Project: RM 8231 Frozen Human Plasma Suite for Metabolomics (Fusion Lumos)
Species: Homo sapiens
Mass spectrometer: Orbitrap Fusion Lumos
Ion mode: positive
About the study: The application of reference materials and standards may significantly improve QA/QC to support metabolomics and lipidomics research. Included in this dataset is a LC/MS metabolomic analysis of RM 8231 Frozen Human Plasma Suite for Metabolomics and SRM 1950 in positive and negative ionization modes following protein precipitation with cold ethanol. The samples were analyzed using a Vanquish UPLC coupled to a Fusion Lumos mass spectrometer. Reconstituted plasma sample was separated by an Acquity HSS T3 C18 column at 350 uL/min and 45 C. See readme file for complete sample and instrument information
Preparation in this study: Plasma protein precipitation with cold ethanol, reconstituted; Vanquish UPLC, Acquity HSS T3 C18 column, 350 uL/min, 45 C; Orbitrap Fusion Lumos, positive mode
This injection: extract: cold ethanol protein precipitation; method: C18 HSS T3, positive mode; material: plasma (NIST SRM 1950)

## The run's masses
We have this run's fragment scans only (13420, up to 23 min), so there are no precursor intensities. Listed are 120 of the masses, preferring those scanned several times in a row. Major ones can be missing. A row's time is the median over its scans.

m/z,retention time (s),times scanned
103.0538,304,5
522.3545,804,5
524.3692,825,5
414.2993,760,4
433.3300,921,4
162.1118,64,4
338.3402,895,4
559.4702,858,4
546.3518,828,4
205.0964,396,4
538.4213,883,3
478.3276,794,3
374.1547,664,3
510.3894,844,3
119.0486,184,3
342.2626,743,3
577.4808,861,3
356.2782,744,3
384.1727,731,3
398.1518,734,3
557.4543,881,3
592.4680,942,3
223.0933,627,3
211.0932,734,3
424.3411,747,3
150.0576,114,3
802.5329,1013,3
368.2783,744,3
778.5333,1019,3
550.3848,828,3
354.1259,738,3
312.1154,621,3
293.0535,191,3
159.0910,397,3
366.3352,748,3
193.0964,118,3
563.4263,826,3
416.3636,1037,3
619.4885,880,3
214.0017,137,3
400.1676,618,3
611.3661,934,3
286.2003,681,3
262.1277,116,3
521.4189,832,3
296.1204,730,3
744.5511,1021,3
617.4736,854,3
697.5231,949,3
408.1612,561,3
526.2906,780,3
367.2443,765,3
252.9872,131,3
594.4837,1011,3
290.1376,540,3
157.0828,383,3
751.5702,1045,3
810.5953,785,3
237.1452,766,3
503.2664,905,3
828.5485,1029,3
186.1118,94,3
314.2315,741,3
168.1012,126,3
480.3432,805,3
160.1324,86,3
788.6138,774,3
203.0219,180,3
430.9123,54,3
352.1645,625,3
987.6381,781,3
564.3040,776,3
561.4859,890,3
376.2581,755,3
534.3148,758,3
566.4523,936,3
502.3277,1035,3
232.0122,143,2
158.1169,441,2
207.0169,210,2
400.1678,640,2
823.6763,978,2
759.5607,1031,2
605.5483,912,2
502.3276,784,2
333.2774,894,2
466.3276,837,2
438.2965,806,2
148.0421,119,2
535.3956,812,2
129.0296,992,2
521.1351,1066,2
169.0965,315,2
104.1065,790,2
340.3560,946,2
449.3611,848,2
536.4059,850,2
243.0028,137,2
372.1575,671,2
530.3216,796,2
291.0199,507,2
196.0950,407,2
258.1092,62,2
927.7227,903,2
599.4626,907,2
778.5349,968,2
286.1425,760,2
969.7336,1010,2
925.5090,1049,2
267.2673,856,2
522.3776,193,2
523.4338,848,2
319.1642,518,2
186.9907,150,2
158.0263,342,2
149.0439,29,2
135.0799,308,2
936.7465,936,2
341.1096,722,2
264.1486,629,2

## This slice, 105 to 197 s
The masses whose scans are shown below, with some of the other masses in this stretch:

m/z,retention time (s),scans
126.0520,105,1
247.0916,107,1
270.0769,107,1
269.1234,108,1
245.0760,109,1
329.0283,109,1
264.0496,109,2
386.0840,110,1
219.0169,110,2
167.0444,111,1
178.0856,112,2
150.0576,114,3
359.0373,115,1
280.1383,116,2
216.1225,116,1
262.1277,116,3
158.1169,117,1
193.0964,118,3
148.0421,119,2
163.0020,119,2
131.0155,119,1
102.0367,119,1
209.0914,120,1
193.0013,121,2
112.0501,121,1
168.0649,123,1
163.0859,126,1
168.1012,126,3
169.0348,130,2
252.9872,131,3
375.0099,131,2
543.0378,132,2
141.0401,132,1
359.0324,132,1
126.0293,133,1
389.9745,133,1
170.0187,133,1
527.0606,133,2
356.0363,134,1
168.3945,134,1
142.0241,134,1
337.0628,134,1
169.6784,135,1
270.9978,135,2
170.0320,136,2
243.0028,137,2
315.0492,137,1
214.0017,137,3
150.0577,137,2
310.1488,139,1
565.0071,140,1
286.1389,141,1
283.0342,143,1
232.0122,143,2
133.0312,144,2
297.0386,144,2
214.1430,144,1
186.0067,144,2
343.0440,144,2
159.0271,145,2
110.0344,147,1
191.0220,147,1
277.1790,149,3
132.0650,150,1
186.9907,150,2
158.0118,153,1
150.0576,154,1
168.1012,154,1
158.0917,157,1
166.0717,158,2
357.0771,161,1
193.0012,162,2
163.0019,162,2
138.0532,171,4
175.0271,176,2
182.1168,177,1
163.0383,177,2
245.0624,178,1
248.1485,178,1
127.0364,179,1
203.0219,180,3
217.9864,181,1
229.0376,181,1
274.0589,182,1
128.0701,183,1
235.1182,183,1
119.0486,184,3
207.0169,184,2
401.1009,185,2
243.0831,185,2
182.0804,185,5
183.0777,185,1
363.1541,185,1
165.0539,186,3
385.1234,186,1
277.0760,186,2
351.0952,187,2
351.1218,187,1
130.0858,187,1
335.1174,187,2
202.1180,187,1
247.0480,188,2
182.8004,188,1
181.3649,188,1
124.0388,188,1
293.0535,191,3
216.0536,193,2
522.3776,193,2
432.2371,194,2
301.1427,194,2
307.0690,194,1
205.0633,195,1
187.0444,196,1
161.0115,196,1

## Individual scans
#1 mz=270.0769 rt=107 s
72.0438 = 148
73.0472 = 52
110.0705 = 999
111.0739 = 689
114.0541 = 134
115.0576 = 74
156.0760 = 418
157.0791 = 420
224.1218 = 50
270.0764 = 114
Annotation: Low-mass fragments fit 114.0541 C5H8NO2+, 72.0438 C3H6NO+.

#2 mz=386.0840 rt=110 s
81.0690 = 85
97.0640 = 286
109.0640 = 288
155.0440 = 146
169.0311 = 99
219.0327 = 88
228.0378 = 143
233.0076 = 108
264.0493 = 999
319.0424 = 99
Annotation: Low-mass fragments fit 155.0440 C6H7N2O3+, 109.0640 C7H9O+, 97.0640 C6H9O+, 81.0690 C6H9+.

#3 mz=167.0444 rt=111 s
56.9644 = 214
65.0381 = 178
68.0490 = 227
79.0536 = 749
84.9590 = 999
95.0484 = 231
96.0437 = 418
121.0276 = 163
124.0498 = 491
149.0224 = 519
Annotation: Ion formula probably C7H7N2O3+. May be an in-source fragment.

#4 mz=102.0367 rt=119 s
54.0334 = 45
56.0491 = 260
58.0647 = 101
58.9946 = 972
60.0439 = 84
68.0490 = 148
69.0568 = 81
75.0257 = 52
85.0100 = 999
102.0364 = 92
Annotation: The ion is C4H8NS+. May be an in-source fragment. Confidence 1.00.
Peaks:
- 102.0364: precursor
- 85.0100: C4H5S+ loss of NH3
- 75.0257: C3H7S+ loss of HCN
- 68.0490: C4H6N+ loss of H2S
- 58.9946: C2H3S+ loss of C2H5N
- 58.0647: C3H8N+ loss of CS
- 56.0491: C3H6N+ loss of CH2S
- 54.0334: C3H4N+ loss of CH4S

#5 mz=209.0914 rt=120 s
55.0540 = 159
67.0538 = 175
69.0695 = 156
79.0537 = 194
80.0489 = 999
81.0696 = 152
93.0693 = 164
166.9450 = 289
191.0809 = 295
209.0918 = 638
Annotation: The ion is C10H13N2O3+. Confidence 0.96.
Peaks:
- 209.0918: precursor
- 191.0809: C10H11N2O2+ loss of H2O
- 93.0693: C7H9+ loss of C3H4N2O3
- 81.0696: C6H9+ loss of C4H4N2O3
- 80.0489: C5H6N+ loss of C5H7NO3
- 79.0537: C6H7+ loss of C4H6N2O3
- 69.0695: C5H9+ loss of C5H4N2O3
- 67.0538: C5H7+ loss of C5H6N2O3
- 55.0540: C4H7+ loss of C6H6N2O3

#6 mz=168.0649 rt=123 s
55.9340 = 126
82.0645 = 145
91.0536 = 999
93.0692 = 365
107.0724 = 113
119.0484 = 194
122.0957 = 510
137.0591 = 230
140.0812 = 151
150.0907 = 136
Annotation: The ion is C8H10NO3+. Confidence 0.97.
Peaks:
- 107.0724: C7H9N+•
- 93.0692: C7H9+ loss of CHNO3
- 91.0536: C7H7+ loss of CH3NO3
- 82.0645: C5H8N+ loss of C3H2O3

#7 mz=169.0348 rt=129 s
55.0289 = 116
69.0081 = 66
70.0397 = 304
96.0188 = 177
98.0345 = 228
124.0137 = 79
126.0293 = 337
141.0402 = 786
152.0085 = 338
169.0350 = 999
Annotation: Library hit: Uric acid; C5H4N4O3; [M+H]+; O=c1[nH]c(=O)c2[nH]c(=O)[nH]c2[nH]1. Class: Organoheterocyclic compounds / Imidazopyrimidines.
Peaks:
- 169.0350: precursor
- 141.0402: C4H5N4O2+ loss of CO
- 126.0293: C4H4N3O2+ loss of HNCO
- 124.0137: C4H2N3O2+ loss of CH3NO
- 98.0345: C3H4N3O+ loss of C2HNO2
- 96.0188: C3H2N3O+ loss of C2H3NO2
- 69.0081: C2HN2O+ loss of C3H4N2O2
- 55.0289: C2H3N2+ loss of C3H2N2O3

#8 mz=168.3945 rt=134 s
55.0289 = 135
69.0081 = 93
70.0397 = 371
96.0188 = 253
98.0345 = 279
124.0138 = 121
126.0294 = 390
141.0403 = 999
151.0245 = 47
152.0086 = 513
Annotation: Unassigned.

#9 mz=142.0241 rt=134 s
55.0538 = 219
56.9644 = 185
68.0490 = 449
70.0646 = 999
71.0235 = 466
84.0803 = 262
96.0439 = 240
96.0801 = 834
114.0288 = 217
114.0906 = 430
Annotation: The ion is C4H4N3O3+. May be an in-source fragment. Much of the strong signal is not assigned to this ion.

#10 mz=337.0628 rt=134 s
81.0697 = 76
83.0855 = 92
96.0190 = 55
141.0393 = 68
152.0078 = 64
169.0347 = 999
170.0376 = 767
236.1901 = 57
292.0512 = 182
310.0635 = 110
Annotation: Comes out with scan 7, and the two masses fit one molecule, C5H4N4O3, as [M+H]+ there and [2M+H]+ here. That would make the ion C10H9N8O6+.

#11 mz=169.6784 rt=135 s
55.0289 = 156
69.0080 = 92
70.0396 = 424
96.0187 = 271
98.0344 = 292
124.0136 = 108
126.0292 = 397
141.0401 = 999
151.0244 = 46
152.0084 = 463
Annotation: Unassigned.

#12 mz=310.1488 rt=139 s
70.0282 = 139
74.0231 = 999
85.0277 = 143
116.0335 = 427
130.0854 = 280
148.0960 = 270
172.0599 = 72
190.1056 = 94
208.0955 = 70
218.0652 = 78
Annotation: C12H24NO8+; most likely C12H23NO8 as [M+H]+. No structure assigned. Confidence 0.98.
Peaks:
- 208.0955: C11H14NO3+
- 190.1056: C8H16NO4+ loss of C4H8O4
- 148.0960: C6H14NO3+ loss of C6H10O5
- 130.0854: C6H12NO2+ loss of C6H12O6
- 116.0335: C4H6NO3+ loss of C8H18O5
- 85.0277: C4H5O2+
- 74.0231: C2H4NO2+
- 70.0282: C3H4NO+

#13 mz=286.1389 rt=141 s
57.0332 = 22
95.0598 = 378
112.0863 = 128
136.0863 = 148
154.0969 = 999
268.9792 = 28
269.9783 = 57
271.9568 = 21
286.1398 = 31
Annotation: C12H20N3O5+; most likely C12H19N3O5 as [M+H]+. No structure assigned. Confidence 0.99. Likely class: Organooxygen compounds.
Chance of each structure for C12H19N3O5 [M+H]+:
- 20% CC(=O)NCCc1cn(C2OC(CO)C(O)C2O)cn1 (in silico)
- 80% something else
Peaks:
- 286.1398: precursor
- 154.0969: C7H12N3O+ loss of C5H8O4
- 136.0863: C7H10N3+ loss of C5H10O5
- 112.0863: C5H10N3+ loss of C7H10O5
- 95.0598: C5H7N2+ loss of C7H13NO5

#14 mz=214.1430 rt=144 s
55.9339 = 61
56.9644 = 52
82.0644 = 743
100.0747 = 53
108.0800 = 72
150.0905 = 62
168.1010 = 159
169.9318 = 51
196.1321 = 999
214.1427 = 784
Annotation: Putatively Ecgonine ethyl ester (C11H19NO3, [M+H]+): CCOC(=O)C1C(O)CC2CCC1N2C Isomers are not excluded. Belongs to Alkaloids and derivatives / Tropane alkaloids.
Peaks:
- 214.1427: precursor
- 196.1321: C11H18NO2+ loss of H2O
- 168.1010: C9H14NO2+ loss of C2H6O
- 150.0905: C9H12NO+
- 108.0800: C7H10N+ loss of C4H10O3
- 100.0747: C5H10NO+ loss of C6H10O2
- 82.0644: C5H8N+ loss of C6H12O3

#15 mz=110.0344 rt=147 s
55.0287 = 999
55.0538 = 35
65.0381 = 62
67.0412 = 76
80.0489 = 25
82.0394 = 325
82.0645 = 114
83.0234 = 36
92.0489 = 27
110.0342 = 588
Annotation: C4H4N3O+; most likely C4H3N3O as [M+H]+. No structure assigned. Confidence 0.92.
Peaks:
- 110.0342: precursor
- 82.0394: C3H4N3+ loss of CO
- 55.0287: C2H3N2+ loss of C2HNO

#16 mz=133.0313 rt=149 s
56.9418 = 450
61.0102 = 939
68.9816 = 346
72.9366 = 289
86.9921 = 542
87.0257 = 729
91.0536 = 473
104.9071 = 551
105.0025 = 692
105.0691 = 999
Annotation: The ion is C5H9O2S+. A better scan would help confirm this. Much of the strong signal is not assigned to this ion.

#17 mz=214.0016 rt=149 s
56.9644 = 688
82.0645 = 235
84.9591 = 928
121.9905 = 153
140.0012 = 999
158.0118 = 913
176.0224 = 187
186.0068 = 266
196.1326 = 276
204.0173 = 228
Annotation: Probably not a sample metabolite as such: calcium adduct ion, CaC6H8NO5+. Confidence 0.79.

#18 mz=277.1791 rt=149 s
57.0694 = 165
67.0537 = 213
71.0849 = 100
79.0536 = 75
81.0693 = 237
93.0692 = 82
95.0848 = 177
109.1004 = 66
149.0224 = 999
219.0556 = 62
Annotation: Tentatively cyclandelate, CC1CC(OC(=O)C(O)c2ccccc2)CC(C)(C)C1 or a related isomer (C17H24O3, [M+H]+). Confidence 0.57. Likely class: Prenol lipids.
Chance of each structure for C17H24O3 [M+H]+:
- 29% cyclandelate, CC1CC(OC(=O)C(O)c2ccccc2)CC(C)(C)C1
- 4% CC(C)(C)OC(=O)OC1CC2CC1C1C3C=CC(C3)C21
- 67% something else
Peaks:
- 149.0224: C8H5O3+ loss of C9H20
- 109.1004: C8H13+ loss of C9H12O3
- 95.0848: C7H11+ loss of C10H14O3
- 93.0692: C7H9+ loss of C10H16O3
- 81.0693: C6H9+ loss of C11H16O3
- 79.0536: C6H7+ loss of C11H18O3
- 71.0849: C5H11+
- 67.0537: C5H7+
- 57.0694: C4H9+

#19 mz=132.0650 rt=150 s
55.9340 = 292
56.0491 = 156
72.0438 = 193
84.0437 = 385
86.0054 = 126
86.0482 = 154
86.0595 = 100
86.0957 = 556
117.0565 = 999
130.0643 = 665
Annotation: Ion formula probably C5H10NO3+. Much of the strong signal is not assigned to this ion.

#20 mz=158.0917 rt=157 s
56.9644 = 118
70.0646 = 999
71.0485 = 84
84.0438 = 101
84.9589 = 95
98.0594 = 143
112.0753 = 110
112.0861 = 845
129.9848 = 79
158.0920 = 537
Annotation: C6H12N3O2+; most likely C6H11N3O2 as [M+H]+. No structure assigned. Confidence 0.85.
Chance of each structure for C6H11N3O2 [M+H]+:
- 21% 2-amino-5-(cyanoamino)pentanoic acid, N#CNCCCC(N)C(=O)O
- 4% NC1=NCCCC(C(=O)O)N1
- 75% something else
Peaks:
- 158.0920: precursor
- 112.0861: C5H10N3+ loss of CH2O2
- 98.0594: C5H8NO+ loss of CH4N2O
- 84.0438: C4H6NO+ loss of C2H6N2O
- 71.0485: C4H7O+ loss of C2H5N3O
- 70.0646: C4H8N+ loss of C2H4N2O2

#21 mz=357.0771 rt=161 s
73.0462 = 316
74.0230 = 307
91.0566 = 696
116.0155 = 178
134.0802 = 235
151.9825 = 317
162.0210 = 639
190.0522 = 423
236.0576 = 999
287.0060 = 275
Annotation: C11H21N2O7S2+; most likely C11H20N2O7S2 as [M+H]+. No structure assigned. Confidence 0.97. Likely class: Carboxylic acids and derivatives.
Peaks:
- 236.0576: C8H14NO5S+ loss of C3H7NO2S
- 190.0522: C7H12NO3S+ loss of C4H9NO4S
- 162.0210: C5H8NO3S+ loss of C6H13NO4S
- 134.0802: C5H12NO3+
- 116.0155: C4H6NOS+
- 91.0566: C4H11S+
- 74.0230: C2H4NO2+

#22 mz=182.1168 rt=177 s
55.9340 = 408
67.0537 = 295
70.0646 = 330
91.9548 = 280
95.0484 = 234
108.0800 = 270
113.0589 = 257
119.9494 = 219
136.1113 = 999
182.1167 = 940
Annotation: The ion is C10H16NO2+. Confidence 0.99.
Chance of each structure for C10H15NO2 [M+H]+:
- 13% 1-(2,5-dihydropyrrol-1-yl)cyclopentane-1-carboxylic acid, O=C(O)C1(N2CC=CC2)CCCC1
- 87% something else
Peaks:
- 182.1167: precursor
- 136.1113: C9H14N+ loss of CH2O2
- 113.0589: C6H9O2+ loss of C4H7N
- 108.0800: C7H10N+ loss of C3H6O2
- 95.0484: C6H7O+ loss of C4H9NO
- 70.0646: C4H8N+ loss of C6H8O2
- 67.0537: C5H7+ loss of C5H9NO2

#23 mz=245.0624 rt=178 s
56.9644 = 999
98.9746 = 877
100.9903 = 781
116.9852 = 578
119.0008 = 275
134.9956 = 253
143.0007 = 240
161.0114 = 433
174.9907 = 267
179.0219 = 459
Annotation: Unassigned.

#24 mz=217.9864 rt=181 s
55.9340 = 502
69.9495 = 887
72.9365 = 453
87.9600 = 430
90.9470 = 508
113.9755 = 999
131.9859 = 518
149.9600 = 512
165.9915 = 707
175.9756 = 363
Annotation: Reads as inorganic or metal-containing ion. Confidence 0.80.

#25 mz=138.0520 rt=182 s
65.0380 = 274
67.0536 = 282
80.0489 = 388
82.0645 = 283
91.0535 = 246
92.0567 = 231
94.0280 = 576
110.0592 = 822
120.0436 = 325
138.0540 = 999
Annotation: The ion is C7H8NO2+. Confidence 0.92.
Peaks:
- 138.0540: precursor
- 120.0436: C7H6NO+ loss of H2O
- 110.0592: C6H8NO+ loss of CO
- 94.0280: C5H4NO+ loss of C2H4O
- 82.0645: C5H8N+ loss of C2O2
- 80.0489: C5H6N+ loss of C2H2O2
- 67.0536: C5H7+ loss of C2HNO2
- 65.0380: C5H5+ loss of C2H3NO2

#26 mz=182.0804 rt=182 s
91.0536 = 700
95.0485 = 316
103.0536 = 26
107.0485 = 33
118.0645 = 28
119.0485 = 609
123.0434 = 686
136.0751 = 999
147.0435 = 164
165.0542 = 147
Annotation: [M+H]+ of Tyrosine (C9H11NO3); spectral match. NC(Cc1ccc(O)cc1)C(=O)O Isomers are not excluded. (Carboxylic acids and derivatives).
Peaks:
- 165.0542: C9H9O3+ loss of NH3
- 147.0435: C9H7O2+ loss of H2O + NH3
- 136.0751: C8H10NO+ loss of CH2O2
- 123.0434: C7H7O2+ loss of C2H5NO
- 119.0485: C8H7O+ loss of CH5NO2
- 118.0645: C8H8N+ loss of CH2O2 + H2O
- 107.0485: C7H7O+ loss of C2H5NO2
- 103.0536: C8H7+ loss of CH5NO3
- 95.0485: C6H7O+ loss of C3H5NO2
- 91.0536: C7H7+ loss of C2H5NO3

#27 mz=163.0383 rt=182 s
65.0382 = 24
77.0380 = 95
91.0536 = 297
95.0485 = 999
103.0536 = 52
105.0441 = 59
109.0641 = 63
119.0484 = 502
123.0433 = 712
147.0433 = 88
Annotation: The ion is C9H7O3+. Confidence 0.96.
Peaks:
- 119.0484: C8H7O+ loss of CO2
- 91.0536: C7H7+ loss of C2O3
- 77.0380: C6H5+ loss of C3H2O3

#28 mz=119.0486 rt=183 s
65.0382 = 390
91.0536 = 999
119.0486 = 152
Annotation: The ion is C8H7O+. May be an in-source fragment. Confidence 1.00.
Peaks:
- 119.0486: precursor
- 91.0536: C7H7+ loss of CO
- 65.0382: C5H5+ loss of C3H2O

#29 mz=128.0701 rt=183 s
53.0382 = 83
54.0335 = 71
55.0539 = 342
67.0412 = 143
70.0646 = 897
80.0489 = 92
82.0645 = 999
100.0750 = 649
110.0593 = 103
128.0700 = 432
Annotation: The ion is C6H10NO2+. Confidence 0.99.
Peaks:
- 128.0700: precursor
- 110.0593: C6H8NO+ loss of H2O
- 100.0750: C5H10NO+ loss of CO
- 82.0645: C5H8N+ loss of CH2O2
- 80.0489: C5H6N+ loss of CH4O2
- 70.0646: C4H8N+ loss of C2H2O2
- 55.0539: C4H7+ loss of C2H3NO2
- 54.0335: C3H4N+ loss of C3H6O2
- 53.0382: C4H5+ loss of C2H5NO2

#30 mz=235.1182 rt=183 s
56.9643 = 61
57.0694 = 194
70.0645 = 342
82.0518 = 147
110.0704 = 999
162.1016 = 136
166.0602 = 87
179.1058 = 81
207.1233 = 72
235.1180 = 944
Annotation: The ion is C11H15N4O2+. Confidence 1.00. Likely class: Carboxylic acids and derivatives.
Peaks:
- 235.1180: precursor
- 207.1233: C10H15N4O+ loss of CO
- 166.0602: C7H8N3O2+ loss of C4H7N
- 162.1016: C9H12N3+ loss of C2H3NO2
- 110.0704: C5H8N3+ loss of C6H7NO2
- 70.0645: C4H8N+ loss of C7H7N3O2
- 57.0694: C4H9+ loss of C7H6N4O2

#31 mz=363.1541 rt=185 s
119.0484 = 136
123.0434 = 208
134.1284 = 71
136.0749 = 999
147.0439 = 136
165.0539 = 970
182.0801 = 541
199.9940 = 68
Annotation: Elutes with scan 26, and together they fit one molecule, C9H11NO3, as [M+H]+ there and [2M+H]+ here. That would make the ion C18H23N2O6+.
Peaks:
- 182.0801: C9H12NO3+ loss of C9H11NO3
- 165.0539: C9H9O3+ loss of C9H14N2O3
- 147.0439: C9H7O2+
- 136.0749: C8H10NO+
- 123.0434: C7H7O2+
- 119.0484: C8H7O+

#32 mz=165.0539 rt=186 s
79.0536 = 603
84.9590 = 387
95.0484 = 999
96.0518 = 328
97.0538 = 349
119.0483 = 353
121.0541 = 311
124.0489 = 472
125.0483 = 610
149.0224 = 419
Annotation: Elutes with scan 26, and the two masses fit one molecule, C9H11NO3, as [M+H]+ there and [M+H-NH3]+ here. That would make the ion C9H9O3+.
Peaks:
- 149.0224: C8H5O3+ loss of CH4
- 119.0483: C8H7O+ loss of CH2O2
- 95.0484: C6H7O+ loss of C3H2O2
- 79.0536: C6H7+ loss of C3H2O3

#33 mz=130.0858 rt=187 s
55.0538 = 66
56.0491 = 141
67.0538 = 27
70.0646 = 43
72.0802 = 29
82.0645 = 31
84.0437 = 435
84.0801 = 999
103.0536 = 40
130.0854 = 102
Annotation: The ion is C6H12NO2+. Confidence 1.00.
Peaks:
- 130.0854: precursor
- 84.0801: C5H10N+ loss of CH2O2
- 84.0437: C4H6NO+ loss of C2H6O
- 70.0646: C4H8N+ loss of C2H4O2
- 56.0491: C3H6N+ loss of C3H6O2
- 55.0538: C4H7+ loss of C2H5NO2

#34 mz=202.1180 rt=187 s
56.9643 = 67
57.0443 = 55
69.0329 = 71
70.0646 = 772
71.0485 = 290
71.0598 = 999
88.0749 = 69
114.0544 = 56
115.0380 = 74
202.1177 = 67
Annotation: Level 3: C8H15N3O3 | [M+H]+ | 2-Oxo-5-(3,3-dimethylguanidine-1-yl)pentanoic acid or isomer | OC(=O)C(=O)CCCNC(=N)N(C)C.
Peaks:
- 202.1177: precursor
- 115.0380: C5H7O3+ loss of C3H9N3
- 114.0544: C5H8NO2+ loss of C3H8N2O
- 71.0598: C3H7N2+ loss of C5H9NO3
- 70.0646: C4H8N+ loss of C4H8N2O3
- 69.0329: C4H5O+ loss of C4H11N3O2

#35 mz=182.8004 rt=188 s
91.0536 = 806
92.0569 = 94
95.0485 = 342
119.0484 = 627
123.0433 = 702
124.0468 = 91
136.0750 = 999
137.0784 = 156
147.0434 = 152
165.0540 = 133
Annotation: No annotation.

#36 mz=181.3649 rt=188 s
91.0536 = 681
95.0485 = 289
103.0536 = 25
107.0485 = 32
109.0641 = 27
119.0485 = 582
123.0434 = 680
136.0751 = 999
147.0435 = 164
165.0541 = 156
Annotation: Unknown.

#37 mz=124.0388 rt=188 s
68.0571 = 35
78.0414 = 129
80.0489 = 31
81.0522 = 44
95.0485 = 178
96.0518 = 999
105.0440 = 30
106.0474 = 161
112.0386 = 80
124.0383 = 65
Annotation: The ion is C6H6NO2+. A better scan would help confirm this. Much of the strong signal is not assigned to this ion.

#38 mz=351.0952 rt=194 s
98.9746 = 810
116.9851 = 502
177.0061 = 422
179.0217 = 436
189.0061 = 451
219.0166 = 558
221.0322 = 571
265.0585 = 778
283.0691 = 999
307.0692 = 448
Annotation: Reads as metal adduct ion. Confidence 0.68.

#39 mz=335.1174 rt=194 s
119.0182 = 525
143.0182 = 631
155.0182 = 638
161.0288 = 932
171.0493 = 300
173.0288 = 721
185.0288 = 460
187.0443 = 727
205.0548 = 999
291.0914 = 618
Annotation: Not annotated.

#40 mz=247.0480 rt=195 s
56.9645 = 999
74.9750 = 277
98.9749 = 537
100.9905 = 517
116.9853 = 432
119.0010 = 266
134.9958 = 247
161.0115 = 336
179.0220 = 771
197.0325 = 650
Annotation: Probably not a sample metabolite as such: calcium adduct ion, CaC8H15O6+. Confidence 0.95.

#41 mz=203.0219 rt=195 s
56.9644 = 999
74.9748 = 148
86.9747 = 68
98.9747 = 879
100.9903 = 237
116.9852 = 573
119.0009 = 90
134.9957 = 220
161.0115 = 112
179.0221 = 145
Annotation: Probably not a sample metabolite as such: calcium adduct ion, CaC6H11O5+. Confidence 0.87.

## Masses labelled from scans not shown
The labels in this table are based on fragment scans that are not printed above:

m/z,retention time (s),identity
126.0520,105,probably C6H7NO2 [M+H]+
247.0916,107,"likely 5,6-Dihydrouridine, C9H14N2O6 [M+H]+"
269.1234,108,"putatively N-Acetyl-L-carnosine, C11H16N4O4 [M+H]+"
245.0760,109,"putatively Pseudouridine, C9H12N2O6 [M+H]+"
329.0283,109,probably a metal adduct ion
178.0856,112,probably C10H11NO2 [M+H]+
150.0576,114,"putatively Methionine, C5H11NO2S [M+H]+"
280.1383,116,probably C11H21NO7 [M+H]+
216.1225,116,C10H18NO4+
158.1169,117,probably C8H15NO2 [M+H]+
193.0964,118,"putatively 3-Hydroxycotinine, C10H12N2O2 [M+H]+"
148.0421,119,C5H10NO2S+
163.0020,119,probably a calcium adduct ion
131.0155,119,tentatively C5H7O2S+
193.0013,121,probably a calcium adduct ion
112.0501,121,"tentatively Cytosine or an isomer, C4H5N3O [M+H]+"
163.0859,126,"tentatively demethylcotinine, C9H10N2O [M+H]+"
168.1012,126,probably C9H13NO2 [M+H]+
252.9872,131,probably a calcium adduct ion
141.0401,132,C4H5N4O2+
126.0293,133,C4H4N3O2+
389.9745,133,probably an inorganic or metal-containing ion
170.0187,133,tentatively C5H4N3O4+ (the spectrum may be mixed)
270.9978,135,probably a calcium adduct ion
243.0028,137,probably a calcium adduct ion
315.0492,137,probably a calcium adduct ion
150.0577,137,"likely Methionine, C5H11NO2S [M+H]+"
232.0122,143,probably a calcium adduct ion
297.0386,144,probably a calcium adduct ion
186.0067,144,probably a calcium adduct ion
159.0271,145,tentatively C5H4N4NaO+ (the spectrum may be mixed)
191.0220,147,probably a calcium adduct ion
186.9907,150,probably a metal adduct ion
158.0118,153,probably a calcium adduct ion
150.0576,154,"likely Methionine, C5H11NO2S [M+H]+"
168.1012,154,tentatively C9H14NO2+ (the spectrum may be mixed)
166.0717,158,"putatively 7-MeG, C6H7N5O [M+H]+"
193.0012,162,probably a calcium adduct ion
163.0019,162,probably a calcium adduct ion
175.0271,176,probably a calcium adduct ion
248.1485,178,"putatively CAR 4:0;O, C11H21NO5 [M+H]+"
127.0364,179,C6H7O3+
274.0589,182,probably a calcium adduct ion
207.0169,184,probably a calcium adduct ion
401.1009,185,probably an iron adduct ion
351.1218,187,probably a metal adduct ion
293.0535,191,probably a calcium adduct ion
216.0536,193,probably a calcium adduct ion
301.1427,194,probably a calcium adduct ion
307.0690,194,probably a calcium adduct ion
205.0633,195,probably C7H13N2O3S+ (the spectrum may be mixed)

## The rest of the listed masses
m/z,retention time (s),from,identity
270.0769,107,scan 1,unassigned
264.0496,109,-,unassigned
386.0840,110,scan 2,unassigned
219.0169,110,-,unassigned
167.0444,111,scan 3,tentatively C7H7N2O3+
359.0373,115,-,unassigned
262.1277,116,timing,probably [M+H-H2O]+ of the molecule that gives 280.1383 (C11H21NO7)
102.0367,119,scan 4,C4H8NS+
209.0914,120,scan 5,C10H13N2O3+
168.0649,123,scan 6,C8H10NO3+
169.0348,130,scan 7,"putatively Uric acid, C5H4N4O3 [M+H]+"
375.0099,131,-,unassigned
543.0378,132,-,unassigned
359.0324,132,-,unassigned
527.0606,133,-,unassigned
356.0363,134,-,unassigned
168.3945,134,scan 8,unassigned
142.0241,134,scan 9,probably C4H4N3O3+ (the spectrum may be mixed)
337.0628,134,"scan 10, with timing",probably [2M+H]+ of the molecule that gives 169.0348 (putatively Uric acid)
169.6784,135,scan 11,unassigned
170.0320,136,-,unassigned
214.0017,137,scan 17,probably a calcium adduct ion
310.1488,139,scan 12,probably C12H23NO8 [M+H]+
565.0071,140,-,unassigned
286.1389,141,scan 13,probably C12H19N3O5 [M+H]+
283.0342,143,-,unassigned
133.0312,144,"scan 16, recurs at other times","probably C5H9O2S+ (the spectrum may be mixed) (perhaps background, or a peak's tail)"
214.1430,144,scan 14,"putatively Ecgonine ethyl ester, C11H19NO3 [M+H]+"
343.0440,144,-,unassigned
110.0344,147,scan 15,probably C4H3N3O [M+H]+
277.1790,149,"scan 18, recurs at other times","tentatively cyclandelate or an isomer, C17H24O3 [M+H]+ (perhaps background, or a peak's tail)"
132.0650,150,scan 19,tentatively C5H10NO3+ (the spectrum may be mixed)
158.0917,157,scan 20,probably C6H11N3O2 [M+H]+
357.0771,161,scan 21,probably C11H20N2O7S2 [M+H]+
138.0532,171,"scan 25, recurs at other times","C7H8NO2+ (perhaps background, or a peak's tail)"
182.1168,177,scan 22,C10H16NO2+
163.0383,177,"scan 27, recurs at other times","C9H7O3+ (perhaps background, or a peak's tail)"
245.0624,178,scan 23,unassigned
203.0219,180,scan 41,probably a calcium adduct ion
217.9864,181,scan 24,probably an inorganic or metal-containing ion
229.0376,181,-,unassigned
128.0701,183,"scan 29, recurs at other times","C6H10NO2+ (perhaps background, or a peak's tail)"
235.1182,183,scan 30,C11H15N4O2+
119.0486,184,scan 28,C8H7O+
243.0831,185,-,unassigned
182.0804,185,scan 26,"putatively Tyrosine, C9H11NO3 [M+H]+"
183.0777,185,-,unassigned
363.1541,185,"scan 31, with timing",probably [2M+H]+ of the molecule that gives 182.0804 (putatively Tyrosine)
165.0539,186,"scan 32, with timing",probably [M+H-NH3]+ of the molecule that gives 182.0804 (putatively Tyrosine)
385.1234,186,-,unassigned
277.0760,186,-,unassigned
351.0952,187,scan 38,probably a metal adduct ion
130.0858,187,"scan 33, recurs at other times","C6H12NO2+ (perhaps background, or a peak's tail)"
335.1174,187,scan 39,unassigned
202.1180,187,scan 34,"tentatively 2-Oxo-5-(3,3-dimethylguanidine-1-yl)pentanoic acid or an isomer, C8H15N3O3 [M+H]+"
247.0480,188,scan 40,probably a calcium adduct ion
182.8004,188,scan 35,unassigned
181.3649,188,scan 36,unassigned
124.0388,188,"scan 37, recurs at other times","probably C6H6NO2+ (the spectrum may be mixed) (perhaps background, or a peak's tail)"
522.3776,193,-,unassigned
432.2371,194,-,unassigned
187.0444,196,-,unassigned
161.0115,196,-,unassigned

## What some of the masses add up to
- At 116 s, 2 masses probably come from one molecule, C11H21NO7: 280.1383 [M+H]+ and 262.1277 [M+H-H2O]+.
- At 130 s, 2 masses probably come from one molecule, putatively Uric acid (C5H4N4O3): 169.0348 [M+H]+ and 337.0628 [2M+H]+.
- At 185 s, 3 masses probably come from one molecule, putatively Tyrosine (C9H11NO3): 182.0804 [M+H]+, 363.1541 [2M+H]+ and 165.0539 [M+H-NH3]+.